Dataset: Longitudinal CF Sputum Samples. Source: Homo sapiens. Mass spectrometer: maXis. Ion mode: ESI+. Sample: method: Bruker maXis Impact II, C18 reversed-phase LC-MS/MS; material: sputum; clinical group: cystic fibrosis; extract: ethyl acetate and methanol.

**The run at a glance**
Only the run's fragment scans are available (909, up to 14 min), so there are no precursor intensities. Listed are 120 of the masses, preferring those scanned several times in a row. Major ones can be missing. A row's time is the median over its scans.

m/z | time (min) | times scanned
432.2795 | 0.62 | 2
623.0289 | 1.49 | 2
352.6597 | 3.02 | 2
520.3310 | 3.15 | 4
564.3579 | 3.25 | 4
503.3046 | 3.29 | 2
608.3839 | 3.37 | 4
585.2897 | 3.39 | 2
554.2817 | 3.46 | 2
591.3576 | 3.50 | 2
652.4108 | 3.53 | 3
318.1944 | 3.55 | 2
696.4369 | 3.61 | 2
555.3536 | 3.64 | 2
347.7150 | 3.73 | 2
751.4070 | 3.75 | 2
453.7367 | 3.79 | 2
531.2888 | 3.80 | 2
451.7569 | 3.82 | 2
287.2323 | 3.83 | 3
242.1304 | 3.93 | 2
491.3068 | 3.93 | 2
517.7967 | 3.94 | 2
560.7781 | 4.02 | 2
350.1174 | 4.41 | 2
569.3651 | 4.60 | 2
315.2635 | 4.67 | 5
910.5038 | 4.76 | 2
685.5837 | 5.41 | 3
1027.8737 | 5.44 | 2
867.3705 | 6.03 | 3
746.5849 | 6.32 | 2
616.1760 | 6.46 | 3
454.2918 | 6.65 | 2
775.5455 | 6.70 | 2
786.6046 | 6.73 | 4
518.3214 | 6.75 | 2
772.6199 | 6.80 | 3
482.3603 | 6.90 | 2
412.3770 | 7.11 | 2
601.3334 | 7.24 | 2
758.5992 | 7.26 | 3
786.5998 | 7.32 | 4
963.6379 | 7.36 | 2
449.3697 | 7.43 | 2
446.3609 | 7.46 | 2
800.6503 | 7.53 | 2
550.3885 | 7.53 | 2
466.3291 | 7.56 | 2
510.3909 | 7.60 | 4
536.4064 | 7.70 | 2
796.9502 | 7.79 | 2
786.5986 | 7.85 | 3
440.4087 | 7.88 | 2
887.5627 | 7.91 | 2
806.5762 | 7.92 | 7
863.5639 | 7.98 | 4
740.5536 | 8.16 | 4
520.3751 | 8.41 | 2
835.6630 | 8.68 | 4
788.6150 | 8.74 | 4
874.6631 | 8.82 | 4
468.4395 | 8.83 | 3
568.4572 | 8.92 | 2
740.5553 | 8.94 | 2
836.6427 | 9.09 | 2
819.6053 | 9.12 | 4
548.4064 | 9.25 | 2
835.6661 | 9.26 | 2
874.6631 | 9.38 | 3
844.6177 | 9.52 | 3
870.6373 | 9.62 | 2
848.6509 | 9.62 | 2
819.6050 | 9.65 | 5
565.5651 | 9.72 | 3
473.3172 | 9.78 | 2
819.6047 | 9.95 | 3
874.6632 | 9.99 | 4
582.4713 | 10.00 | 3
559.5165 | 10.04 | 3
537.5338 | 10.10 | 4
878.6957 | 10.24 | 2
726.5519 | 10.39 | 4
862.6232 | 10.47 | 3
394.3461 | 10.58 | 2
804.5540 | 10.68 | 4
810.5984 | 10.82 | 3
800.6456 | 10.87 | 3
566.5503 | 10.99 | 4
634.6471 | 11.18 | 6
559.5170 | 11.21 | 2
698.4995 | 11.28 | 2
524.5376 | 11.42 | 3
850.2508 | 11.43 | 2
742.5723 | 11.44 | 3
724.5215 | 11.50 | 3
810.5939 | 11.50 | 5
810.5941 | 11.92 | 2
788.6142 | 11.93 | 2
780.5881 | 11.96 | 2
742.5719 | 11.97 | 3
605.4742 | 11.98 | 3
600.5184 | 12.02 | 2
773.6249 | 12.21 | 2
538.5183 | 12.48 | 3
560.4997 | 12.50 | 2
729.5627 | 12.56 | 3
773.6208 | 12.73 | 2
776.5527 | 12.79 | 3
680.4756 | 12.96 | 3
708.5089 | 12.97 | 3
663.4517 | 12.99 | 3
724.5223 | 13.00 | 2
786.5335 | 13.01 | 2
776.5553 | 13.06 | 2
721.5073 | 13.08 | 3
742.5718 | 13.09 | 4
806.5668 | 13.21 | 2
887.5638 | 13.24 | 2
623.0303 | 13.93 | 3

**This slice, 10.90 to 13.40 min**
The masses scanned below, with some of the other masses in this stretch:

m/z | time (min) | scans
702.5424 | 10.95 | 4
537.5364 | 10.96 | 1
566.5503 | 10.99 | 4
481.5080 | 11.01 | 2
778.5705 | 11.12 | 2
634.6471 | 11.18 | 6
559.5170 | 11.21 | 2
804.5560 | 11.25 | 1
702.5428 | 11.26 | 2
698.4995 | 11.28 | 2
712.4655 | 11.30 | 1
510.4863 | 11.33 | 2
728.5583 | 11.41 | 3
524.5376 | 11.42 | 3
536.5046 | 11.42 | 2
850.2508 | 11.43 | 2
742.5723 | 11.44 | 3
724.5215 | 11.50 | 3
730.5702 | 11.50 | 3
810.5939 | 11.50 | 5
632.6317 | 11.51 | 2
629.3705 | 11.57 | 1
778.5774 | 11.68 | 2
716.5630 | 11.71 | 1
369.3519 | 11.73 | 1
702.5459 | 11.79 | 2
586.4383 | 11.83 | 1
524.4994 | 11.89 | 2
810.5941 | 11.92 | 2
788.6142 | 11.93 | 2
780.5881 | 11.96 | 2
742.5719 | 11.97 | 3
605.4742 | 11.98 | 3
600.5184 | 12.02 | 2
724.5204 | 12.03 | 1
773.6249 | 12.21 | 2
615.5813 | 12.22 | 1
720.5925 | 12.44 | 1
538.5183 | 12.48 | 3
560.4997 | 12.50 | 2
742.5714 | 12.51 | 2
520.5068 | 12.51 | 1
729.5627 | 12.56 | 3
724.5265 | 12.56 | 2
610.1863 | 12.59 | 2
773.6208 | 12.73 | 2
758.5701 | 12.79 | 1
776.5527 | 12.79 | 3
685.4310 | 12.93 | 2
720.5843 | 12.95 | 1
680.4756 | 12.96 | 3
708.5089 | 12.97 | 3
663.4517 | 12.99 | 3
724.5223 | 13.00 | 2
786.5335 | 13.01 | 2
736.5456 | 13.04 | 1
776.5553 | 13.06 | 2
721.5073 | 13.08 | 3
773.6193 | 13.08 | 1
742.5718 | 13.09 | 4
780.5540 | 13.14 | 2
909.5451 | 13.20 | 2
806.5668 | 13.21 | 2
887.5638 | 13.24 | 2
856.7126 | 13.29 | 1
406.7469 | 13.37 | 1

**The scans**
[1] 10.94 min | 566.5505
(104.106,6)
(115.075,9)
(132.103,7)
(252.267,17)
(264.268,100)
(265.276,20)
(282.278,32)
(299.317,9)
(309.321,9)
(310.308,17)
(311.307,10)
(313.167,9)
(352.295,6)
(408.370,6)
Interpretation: The fragments point to ceramide: Cer 18:1;O2/18:0, C36H71NO3, [M+H]+.
Peaks: m/z 310.308 C20H40NO+; m/z 282.278 C18H36NO+; m/z 264.268 C18H34N+; m/z 252.267 C17H34N+; m/z 132.103 C6H14NO2+; m/z 115.075 C6H11O2+

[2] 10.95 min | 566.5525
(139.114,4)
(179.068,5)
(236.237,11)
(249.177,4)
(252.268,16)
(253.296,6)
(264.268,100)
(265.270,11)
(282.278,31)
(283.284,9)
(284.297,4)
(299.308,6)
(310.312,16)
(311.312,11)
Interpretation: Level 3: Cer 18:1;O2/18:0 | C36H71NO3 | [M+H]+.
Peaks: m/z 310.312 C20H40NO+; m/z 282.278 C18H36NO+; m/z 264.268 C18H34N+; m/z 252.268 C17H34N+; m/z 236.237 C16H30N+

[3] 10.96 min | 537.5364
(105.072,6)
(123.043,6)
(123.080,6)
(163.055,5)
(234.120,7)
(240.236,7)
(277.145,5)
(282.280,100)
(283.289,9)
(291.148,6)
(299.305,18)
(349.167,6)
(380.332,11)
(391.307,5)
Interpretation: Ion formula probably C34H69N2O2+.
Peaks: m/z 299.305 C18H39N2O+; m/z 282.280 C18H36NO+; m/z 123.080 C8H11O+; m/z 123.043 C7H7O2+
Ranked candidates for C34H68N2O2 [M+H]+: N-[2-(hexadecanoylamino)ethyl]hexadecanamide, CCCCCCCCCCCCCCCC(=O)NCCNC(=O)CCCCCCCCCCCCCCC, p=0.44; not listed, p=0.56

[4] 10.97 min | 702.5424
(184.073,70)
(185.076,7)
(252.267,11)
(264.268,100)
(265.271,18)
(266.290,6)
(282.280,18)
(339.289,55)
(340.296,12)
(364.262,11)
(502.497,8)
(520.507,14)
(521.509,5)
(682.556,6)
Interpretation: Ion formula probably C39H77NO7P+.
Peaks: m/z 520.507 C34H66NO2+ (loss of C5H11O5P); m/z 502.497 C34H64NO+; m/z 339.289 C21H39O3+; m/z 282.280 C18H36NO+; m/z 264.268 C18H34N+; m/z 252.267 C17H34N+

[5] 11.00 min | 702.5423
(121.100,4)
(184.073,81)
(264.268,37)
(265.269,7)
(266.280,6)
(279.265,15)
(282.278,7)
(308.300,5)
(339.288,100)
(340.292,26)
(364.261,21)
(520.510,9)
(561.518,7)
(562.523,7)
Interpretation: Ion formula probably C39H77NO7P+.
Peaks: m/z 520.510 C34H66NO2+ (loss of C5H11O5P); m/z 339.288 C21H39O3+; m/z 282.278 C18H36NO+; m/z 279.265 C19H35O+; m/z 264.268 C18H34N+; m/z 121.100 C9H13+

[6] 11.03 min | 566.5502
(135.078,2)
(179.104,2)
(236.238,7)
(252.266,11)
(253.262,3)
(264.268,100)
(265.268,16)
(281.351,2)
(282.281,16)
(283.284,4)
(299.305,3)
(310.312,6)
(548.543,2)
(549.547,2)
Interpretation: [M+H]+ of Cer 18:1;O2/18:0, C36H71NO3 (rule-based lipid annotation).
Peaks: m/z 310.312 C20H40NO+; m/z 282.281 C18H36NO+; m/z 264.268 C18H34N+; m/z 252.266 C17H34N+; m/z 236.238 C16H30N+

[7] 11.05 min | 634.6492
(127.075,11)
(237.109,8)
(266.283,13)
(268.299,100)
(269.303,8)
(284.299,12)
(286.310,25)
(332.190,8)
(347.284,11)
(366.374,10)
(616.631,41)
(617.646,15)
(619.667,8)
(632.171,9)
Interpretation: C42H84NO2+; most likely C42H83NO2 as [M+H]+. No structure assigned.
Peaks: m/z 366.374 C24H48NO+; m/z 286.310 C18H40NO+; m/z 268.299 C18H38N+; m/z 266.283 C18H36N+; m/z 127.075 C7H11O2+

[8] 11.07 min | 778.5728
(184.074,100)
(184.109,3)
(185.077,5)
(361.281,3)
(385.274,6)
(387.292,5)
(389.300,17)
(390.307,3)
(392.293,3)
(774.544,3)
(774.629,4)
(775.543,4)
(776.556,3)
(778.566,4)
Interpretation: Ion formula probably C45H81NO7P+. Likely class: Glycerophospholipids.
Peaks: m/z 778.566 C45H81NO7P+ precursor; m/z 385.274 C25H37O3+

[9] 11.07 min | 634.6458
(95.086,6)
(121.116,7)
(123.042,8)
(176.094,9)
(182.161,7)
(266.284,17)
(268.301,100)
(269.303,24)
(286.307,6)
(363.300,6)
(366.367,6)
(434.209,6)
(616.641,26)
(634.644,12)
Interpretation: C42H84NO2+; most likely C42H83NO2 as [M+H]+. No structure assigned. This scan alone may not settle the call.
Peaks: m/z 634.644 C42H84NO2+ precursor; m/z 616.641 C42H82NO+ (loss of H2O); m/z 286.307 C18H40NO+; m/z 268.301 C18H38N+; m/z 266.284 C18H36N+; m/z 95.086 C7H11+

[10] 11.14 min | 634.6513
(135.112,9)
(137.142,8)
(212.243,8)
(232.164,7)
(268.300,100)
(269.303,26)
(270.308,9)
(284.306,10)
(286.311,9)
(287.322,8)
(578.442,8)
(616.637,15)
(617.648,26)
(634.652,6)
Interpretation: C42H84NO2+; most likely C42H83NO2 as [M+H]+. No structure assigned.
Peaks: m/z 634.652 C42H84NO2+ precursor; m/z 616.637 C42H82NO+ (loss of H2O); m/z 286.311 C18H40NO+; m/z 268.300 C18H38N+

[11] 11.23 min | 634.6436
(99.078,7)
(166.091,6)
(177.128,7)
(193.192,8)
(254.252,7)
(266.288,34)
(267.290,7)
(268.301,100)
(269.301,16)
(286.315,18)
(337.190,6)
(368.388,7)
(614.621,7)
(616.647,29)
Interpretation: C42H84NO2+; most likely C42H83NO2 as [M+H]+. No structure assigned. This scan alone may not settle the call.
Peaks: m/z 368.388 C24H50NO+; m/z 268.301 C18H38N+; m/z 177.128 C12H17O+

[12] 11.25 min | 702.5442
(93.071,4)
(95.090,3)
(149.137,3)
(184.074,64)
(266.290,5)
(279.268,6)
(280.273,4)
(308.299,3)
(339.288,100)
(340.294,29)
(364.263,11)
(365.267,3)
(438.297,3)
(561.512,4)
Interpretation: Composition C39H77NO7P+; not identified further.
Peaks: m/z 339.288 C21H39O3+; m/z 279.268 C19H35O+; m/z 93.071 C7H9+

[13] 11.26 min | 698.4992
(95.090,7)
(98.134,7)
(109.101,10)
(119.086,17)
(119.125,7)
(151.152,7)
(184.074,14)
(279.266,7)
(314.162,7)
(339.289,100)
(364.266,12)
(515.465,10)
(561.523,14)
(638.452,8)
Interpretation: Ion formula probably C42H68NO7+. This scan alone may not settle the call.
Peaks: m/z 364.266 C18H38NO6+; m/z 339.289 C21H39O3+; m/z 314.162 C15H24NO6+; m/z 279.266 C19H35O+; m/z 119.086 C9H11+; m/z 109.101 C8H13+

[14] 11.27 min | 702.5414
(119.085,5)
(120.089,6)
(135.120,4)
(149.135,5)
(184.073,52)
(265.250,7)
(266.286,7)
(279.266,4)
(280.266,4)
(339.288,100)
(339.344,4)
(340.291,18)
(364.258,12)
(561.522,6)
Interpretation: Composition C39H77NO7P+; not identified further.
Peaks: m/z 561.522 C37H69O3+ (loss of C2H8NO4P); m/z 364.258 C18H39NO4P+; m/z 339.288 C21H39O3+; m/z 279.266 C19H35O+; m/z 265.250 C18H33O+; m/z 119.085 C9H11+

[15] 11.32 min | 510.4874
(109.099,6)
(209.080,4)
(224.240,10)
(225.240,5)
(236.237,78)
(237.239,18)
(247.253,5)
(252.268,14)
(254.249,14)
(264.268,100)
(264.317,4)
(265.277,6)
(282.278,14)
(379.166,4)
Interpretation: Level 3: Cer 32:1;O2 | C32H63NO3 | [M+H]+.
Peaks: m/z 282.278 C18H36NO+; m/z 264.268 C18H34N+; m/z 254.249 C16H32NO+; m/z 252.268 C17H34N+; m/z 236.237 C16H30N+; m/z 109.099 C8H13+

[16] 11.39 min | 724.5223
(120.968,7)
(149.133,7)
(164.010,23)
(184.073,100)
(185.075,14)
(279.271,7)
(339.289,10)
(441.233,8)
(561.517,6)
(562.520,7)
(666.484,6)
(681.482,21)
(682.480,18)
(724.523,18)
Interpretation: Composition C41H75NO7P+; not identified further. This scan alone may not settle the call.
Peaks: m/z 724.523 C41H75NO7P+ precursor; m/z 682.480 C38H69NO7P+ (loss of C3H6); m/z 681.482 C39H70O7P+ (loss of C2H5N); m/z 666.484 C38H69NO6P+ (loss of C3H6O); m/z 562.520 C36H68NO3+ (loss of C5H7O4P); m/z 339.289 C21H39O3+; m/z 164.010 C4H7NO4P+; m/z 149.133 C11H17+; m/z 120.968 C2H2O4P+

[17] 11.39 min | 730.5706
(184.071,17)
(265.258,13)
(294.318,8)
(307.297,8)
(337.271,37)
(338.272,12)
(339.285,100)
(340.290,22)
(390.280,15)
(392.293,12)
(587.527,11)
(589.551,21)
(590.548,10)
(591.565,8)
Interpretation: Composition C41H81NO7P+; not identified further.

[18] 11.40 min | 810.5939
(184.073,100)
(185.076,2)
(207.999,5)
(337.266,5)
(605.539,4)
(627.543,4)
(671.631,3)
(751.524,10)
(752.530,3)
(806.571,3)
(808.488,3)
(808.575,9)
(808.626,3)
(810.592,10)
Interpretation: Probably PC 38:4, C46H84NO8P, as [M+H]+.
Peaks: m/z 810.592 C46H85NO8P+ precursor; m/z 751.524 C43H76O8P+ (loss of C3H9N); m/z 207.999 C5H7NO6P+

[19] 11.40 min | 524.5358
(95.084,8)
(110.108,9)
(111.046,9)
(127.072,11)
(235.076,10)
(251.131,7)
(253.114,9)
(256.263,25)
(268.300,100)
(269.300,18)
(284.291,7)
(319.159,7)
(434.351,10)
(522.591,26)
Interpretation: C34H70NO2+; most likely C34H69NO2 as [M+H]+. No structure assigned. This scan alone may not settle the call.
Peaks: m/z 284.291 C18H38NO+; m/z 268.300 C18H38N+; m/z 256.263 C16H34NO+
Ranked candidates for C34H69NO2 [M+H]+: N-[(2S,3R)-3-hydroxyoctadecan-2-yl]hexadecanamide, CCCCCCCCCCCCCCCC(=O)NC(C)C(O)CCCCCCCCCCCCCCC, p=0.11; not listed, p=0.89

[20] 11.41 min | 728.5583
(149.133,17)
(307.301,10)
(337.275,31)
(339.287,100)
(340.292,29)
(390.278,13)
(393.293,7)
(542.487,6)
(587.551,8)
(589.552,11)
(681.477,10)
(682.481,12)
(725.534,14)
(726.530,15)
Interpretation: Tentatively the lipid PE O-36:3 (C41H78NO7P, [M+H]+).
Peaks: m/z 589.552 C39H73O3+ (loss of C2H6NO4P); m/z 587.551 C36H76O3P+ (loss of C5H3NO4); m/z 339.287 C21H39O3+; m/z 307.301 C21H39O+; m/z 149.133 C11H17+

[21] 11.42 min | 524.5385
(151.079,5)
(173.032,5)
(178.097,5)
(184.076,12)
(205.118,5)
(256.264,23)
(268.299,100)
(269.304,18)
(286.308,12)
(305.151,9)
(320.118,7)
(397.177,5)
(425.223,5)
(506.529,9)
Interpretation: C34H70NO2+; most likely C34H69NO2 as [M+H]+. No structure assigned.
Peaks: m/z 506.529 C34H68NO+ (loss of H2O); m/z 286.308 C18H40NO+; m/z 268.299 C18H38N+; m/z 256.264 C16H34NO+
Ranked candidates for C34H69NO2 [M+H]+: N-[(2S,3R)-3-hydroxyoctadecan-2-yl]hexadecanamide, CCCCCCCCCCCCCCCC(=O)NC(C)C(O)CCCCCCCCCCCCCCC, p=0.11; not listed, p=0.89

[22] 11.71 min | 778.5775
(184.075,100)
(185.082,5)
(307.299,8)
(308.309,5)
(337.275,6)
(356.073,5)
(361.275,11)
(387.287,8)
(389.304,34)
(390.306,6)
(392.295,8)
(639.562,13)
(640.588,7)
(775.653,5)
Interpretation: Composition C45H81NO7P+; not identified further. Likely class: Glycerophospholipids.
Peaks: m/z 389.304 C25H41O3+; m/z 387.287 C25H39O3+; m/z 361.275 C23H37O3+; m/z 307.299 C21H39O+; m/z 185.082 C9H13O4+

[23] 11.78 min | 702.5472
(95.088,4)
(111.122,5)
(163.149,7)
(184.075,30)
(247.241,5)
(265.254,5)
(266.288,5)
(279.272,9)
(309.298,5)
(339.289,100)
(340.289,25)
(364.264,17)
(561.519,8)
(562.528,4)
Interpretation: Composition C39H77NO7P+; not identified further.
Peaks: m/z 561.519 C37H69O3+ (loss of C2H8NO4P); m/z 364.264 C25H34NO+; m/z 339.289 C21H39O3+; m/z 265.254 C18H33O+; m/z 247.241 C18H31+; m/z 163.149 C12H19+

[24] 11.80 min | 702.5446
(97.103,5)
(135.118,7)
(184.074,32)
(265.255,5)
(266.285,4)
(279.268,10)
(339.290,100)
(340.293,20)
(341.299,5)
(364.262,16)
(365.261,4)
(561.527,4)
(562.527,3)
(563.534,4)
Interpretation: Composition C39H77NO7P+; not identified further. Likely class: Glycerophospholipids.
Peaks: m/z 339.290 C21H39O3+; m/z 279.268 C19H35O+; m/z 266.285 C18H36N+

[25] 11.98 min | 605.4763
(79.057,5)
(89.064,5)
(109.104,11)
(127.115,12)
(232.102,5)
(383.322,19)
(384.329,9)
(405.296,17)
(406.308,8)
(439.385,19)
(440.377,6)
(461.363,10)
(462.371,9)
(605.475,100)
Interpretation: Composition C35H66NaO6+; not identified further. This scan alone may not settle the call.

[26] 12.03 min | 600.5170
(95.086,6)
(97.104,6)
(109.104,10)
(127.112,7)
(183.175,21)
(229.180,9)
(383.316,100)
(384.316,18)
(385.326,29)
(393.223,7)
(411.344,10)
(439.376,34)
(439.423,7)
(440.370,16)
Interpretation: triacylglycerol; TG 32:0; C35H66O6; [M+NH4]+.
Peaks: m/z 440.370 C26H50NO4+ (loss of C9H20O2); m/z 439.376 C27H51O4+ (loss of C8H19NO2); m/z 411.344 C25H47O4+ (loss of C10H23NO2); m/z 383.316 C23H43O4+; m/z 229.180 C13H25O3+; m/z 183.175 C12H23O+; m/z 127.112 C8H15O+; m/z 95.086 C7H11+

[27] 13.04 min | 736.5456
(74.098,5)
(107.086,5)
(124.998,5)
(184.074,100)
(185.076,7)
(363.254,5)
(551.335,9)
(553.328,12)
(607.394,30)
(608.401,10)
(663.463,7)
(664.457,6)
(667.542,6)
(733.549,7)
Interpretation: Tentatively the lipid PS O-33:0 (C39H78NO9P, [M+H]+).
Peaks: m/z 664.457 C34H67NO9P+ (loss of C5H12); m/z 663.463 C35H68O9P+ (loss of C4H11N); m/z 607.394 C31H60O9P+ (loss of C8H19N); m/z 551.335 C27H52O9P+ (loss of C12H27N); m/z 124.998 C2H6O4P+; m/z 107.086 C8H11+

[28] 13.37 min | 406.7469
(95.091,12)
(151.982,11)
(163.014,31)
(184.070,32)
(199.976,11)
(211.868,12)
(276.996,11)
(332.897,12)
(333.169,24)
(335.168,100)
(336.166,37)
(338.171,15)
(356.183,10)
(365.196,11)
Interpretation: No confident formula. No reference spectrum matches.

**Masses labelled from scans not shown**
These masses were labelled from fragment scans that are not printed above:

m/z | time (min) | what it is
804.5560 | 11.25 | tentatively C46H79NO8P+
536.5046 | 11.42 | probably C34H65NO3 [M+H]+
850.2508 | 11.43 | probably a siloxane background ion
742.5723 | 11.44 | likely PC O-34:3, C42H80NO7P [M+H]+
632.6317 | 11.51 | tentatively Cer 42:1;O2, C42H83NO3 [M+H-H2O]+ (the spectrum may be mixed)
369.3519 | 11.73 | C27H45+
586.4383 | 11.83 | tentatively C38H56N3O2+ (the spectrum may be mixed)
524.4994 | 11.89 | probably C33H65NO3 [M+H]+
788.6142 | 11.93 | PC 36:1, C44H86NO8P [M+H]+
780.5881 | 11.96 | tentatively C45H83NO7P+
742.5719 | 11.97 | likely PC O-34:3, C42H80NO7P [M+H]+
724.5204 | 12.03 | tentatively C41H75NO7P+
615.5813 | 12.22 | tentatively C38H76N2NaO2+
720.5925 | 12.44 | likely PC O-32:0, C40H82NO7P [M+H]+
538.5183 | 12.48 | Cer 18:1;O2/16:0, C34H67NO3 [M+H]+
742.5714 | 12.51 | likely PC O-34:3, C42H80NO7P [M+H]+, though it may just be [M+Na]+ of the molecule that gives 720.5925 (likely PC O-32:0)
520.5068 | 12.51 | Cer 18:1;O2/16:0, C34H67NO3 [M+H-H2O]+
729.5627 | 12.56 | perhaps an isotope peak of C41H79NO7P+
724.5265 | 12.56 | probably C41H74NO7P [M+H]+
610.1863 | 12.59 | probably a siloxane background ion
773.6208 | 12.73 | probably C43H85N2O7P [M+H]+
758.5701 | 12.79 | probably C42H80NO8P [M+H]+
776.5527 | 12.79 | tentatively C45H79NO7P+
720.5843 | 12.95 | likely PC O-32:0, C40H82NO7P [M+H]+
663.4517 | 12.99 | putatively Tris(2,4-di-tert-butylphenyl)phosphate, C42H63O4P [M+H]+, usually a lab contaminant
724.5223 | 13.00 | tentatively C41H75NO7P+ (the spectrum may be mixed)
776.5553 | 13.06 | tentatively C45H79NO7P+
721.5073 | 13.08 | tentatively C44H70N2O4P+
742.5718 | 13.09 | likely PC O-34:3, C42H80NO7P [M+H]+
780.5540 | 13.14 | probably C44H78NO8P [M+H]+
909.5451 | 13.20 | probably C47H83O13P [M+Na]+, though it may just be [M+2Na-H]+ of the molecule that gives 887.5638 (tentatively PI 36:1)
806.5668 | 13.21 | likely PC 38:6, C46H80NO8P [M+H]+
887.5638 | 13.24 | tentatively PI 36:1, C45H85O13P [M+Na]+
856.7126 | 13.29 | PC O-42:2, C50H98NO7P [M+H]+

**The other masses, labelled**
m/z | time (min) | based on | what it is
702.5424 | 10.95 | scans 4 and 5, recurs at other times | tentatively C39H77NO7P+ (perhaps background, or a peak's tail)
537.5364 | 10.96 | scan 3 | tentatively C34H69N2O2+
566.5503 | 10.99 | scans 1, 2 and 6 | Cer 18:1;O2/18:0, C36H71NO3 [M+H]+
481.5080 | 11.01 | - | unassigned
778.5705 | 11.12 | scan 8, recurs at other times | tentatively C45H81NO7P+ (perhaps background, or a peak's tail)
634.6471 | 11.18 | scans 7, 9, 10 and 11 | probably C42H83NO2 [M+H]+
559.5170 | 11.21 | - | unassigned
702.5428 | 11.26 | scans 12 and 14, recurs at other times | C39H77NO7P+ (perhaps background, or a peak's tail)
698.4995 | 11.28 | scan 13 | tentatively C42H68NO7+
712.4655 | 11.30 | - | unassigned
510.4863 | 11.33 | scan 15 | Cer 32:1;O2, C32H63NO3 [M+H]+
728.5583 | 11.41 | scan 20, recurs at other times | tentatively PE O-36:3, C41H78NO7P [M+H]+ (perhaps background, or a peak's tail)
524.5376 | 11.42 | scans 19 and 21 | probably C34H69NO2 [M+H]+
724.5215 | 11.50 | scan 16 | probably C41H75NO7P+
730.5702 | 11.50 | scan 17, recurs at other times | probably C41H81NO7P+ (perhaps background, or a peak's tail)
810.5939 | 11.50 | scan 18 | likely PC 38:4, C46H84NO8P [M+H]+
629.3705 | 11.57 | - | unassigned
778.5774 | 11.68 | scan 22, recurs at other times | C45H81NO7P+ (perhaps background, or a peak's tail)
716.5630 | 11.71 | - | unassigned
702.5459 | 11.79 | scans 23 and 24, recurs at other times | C39H77NO7P+ (perhaps background, or a peak's tail)
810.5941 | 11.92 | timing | probably [M+Na]+ of the molecule that gives 788.6142 (PC 36:1)
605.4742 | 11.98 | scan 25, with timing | probably [M+Na]+ of the molecule that gives 600.5184 (TG 32:0)
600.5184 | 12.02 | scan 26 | TG 32:0, C35H66O6 [M+NH4]+
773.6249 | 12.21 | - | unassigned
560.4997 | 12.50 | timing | probably [M+Na]+ of the molecule that gives 538.5183 (Cer 18:1;O2/16:0)
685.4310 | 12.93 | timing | probably [M+Na]+ of the molecule that gives 663.4517 (putatively Tris(2,4-di-tert-butylphenyl)phosphate), usually a lab contaminant
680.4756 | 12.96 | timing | probably [M+NH4]+ of the molecule that gives 663.4517 (putatively Tris(2,4-di-tert-butylphenyl)phosphate), usually a lab contaminant
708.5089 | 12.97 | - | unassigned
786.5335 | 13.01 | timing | probably [M+2Na-H]+ of the molecule that gives 742.5718 (likely PC O-34:3)
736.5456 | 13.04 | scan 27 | tentatively PS O-33:0, C39H78NO9P [M+H]+
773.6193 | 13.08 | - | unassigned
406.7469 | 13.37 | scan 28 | unassigned

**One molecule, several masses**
- At 11.93 min, 2 masses probably come from one molecule, PC 36:1 (C44H86NO8P): 788.6142 [M+H]+ and 810.5941 [M+Na]+.
- At 12.02 min, 2 masses probably come from one molecule, TG 32:0 (C35H66O6): 600.5184 [M+NH4]+ and 605.4742 [M+Na]+.
- At 12.48 min, 2 masses probably come from one molecule, Cer 18:1;O2/16:0 (C34H67NO3): 538.5183 [M+H]+ and 560.4997 [M+Na]+.
- At 12.99 min, 3 masses probably come from one molecule, putatively Tris(2,4-di-tert-butylphenyl)phosphate (C42H63O4P), usually a lab contaminant: 663.4517 [M+H]+, 685.4310 [M+Na]+ and 680.4756 [M+NH4]+.
- At 13.09 min, 2 masses probably come from one molecule, likely PC O-34:3 (C42H80NO7P): 742.5718 [M+H]+ and 786.5335 [M+2Na-H]+.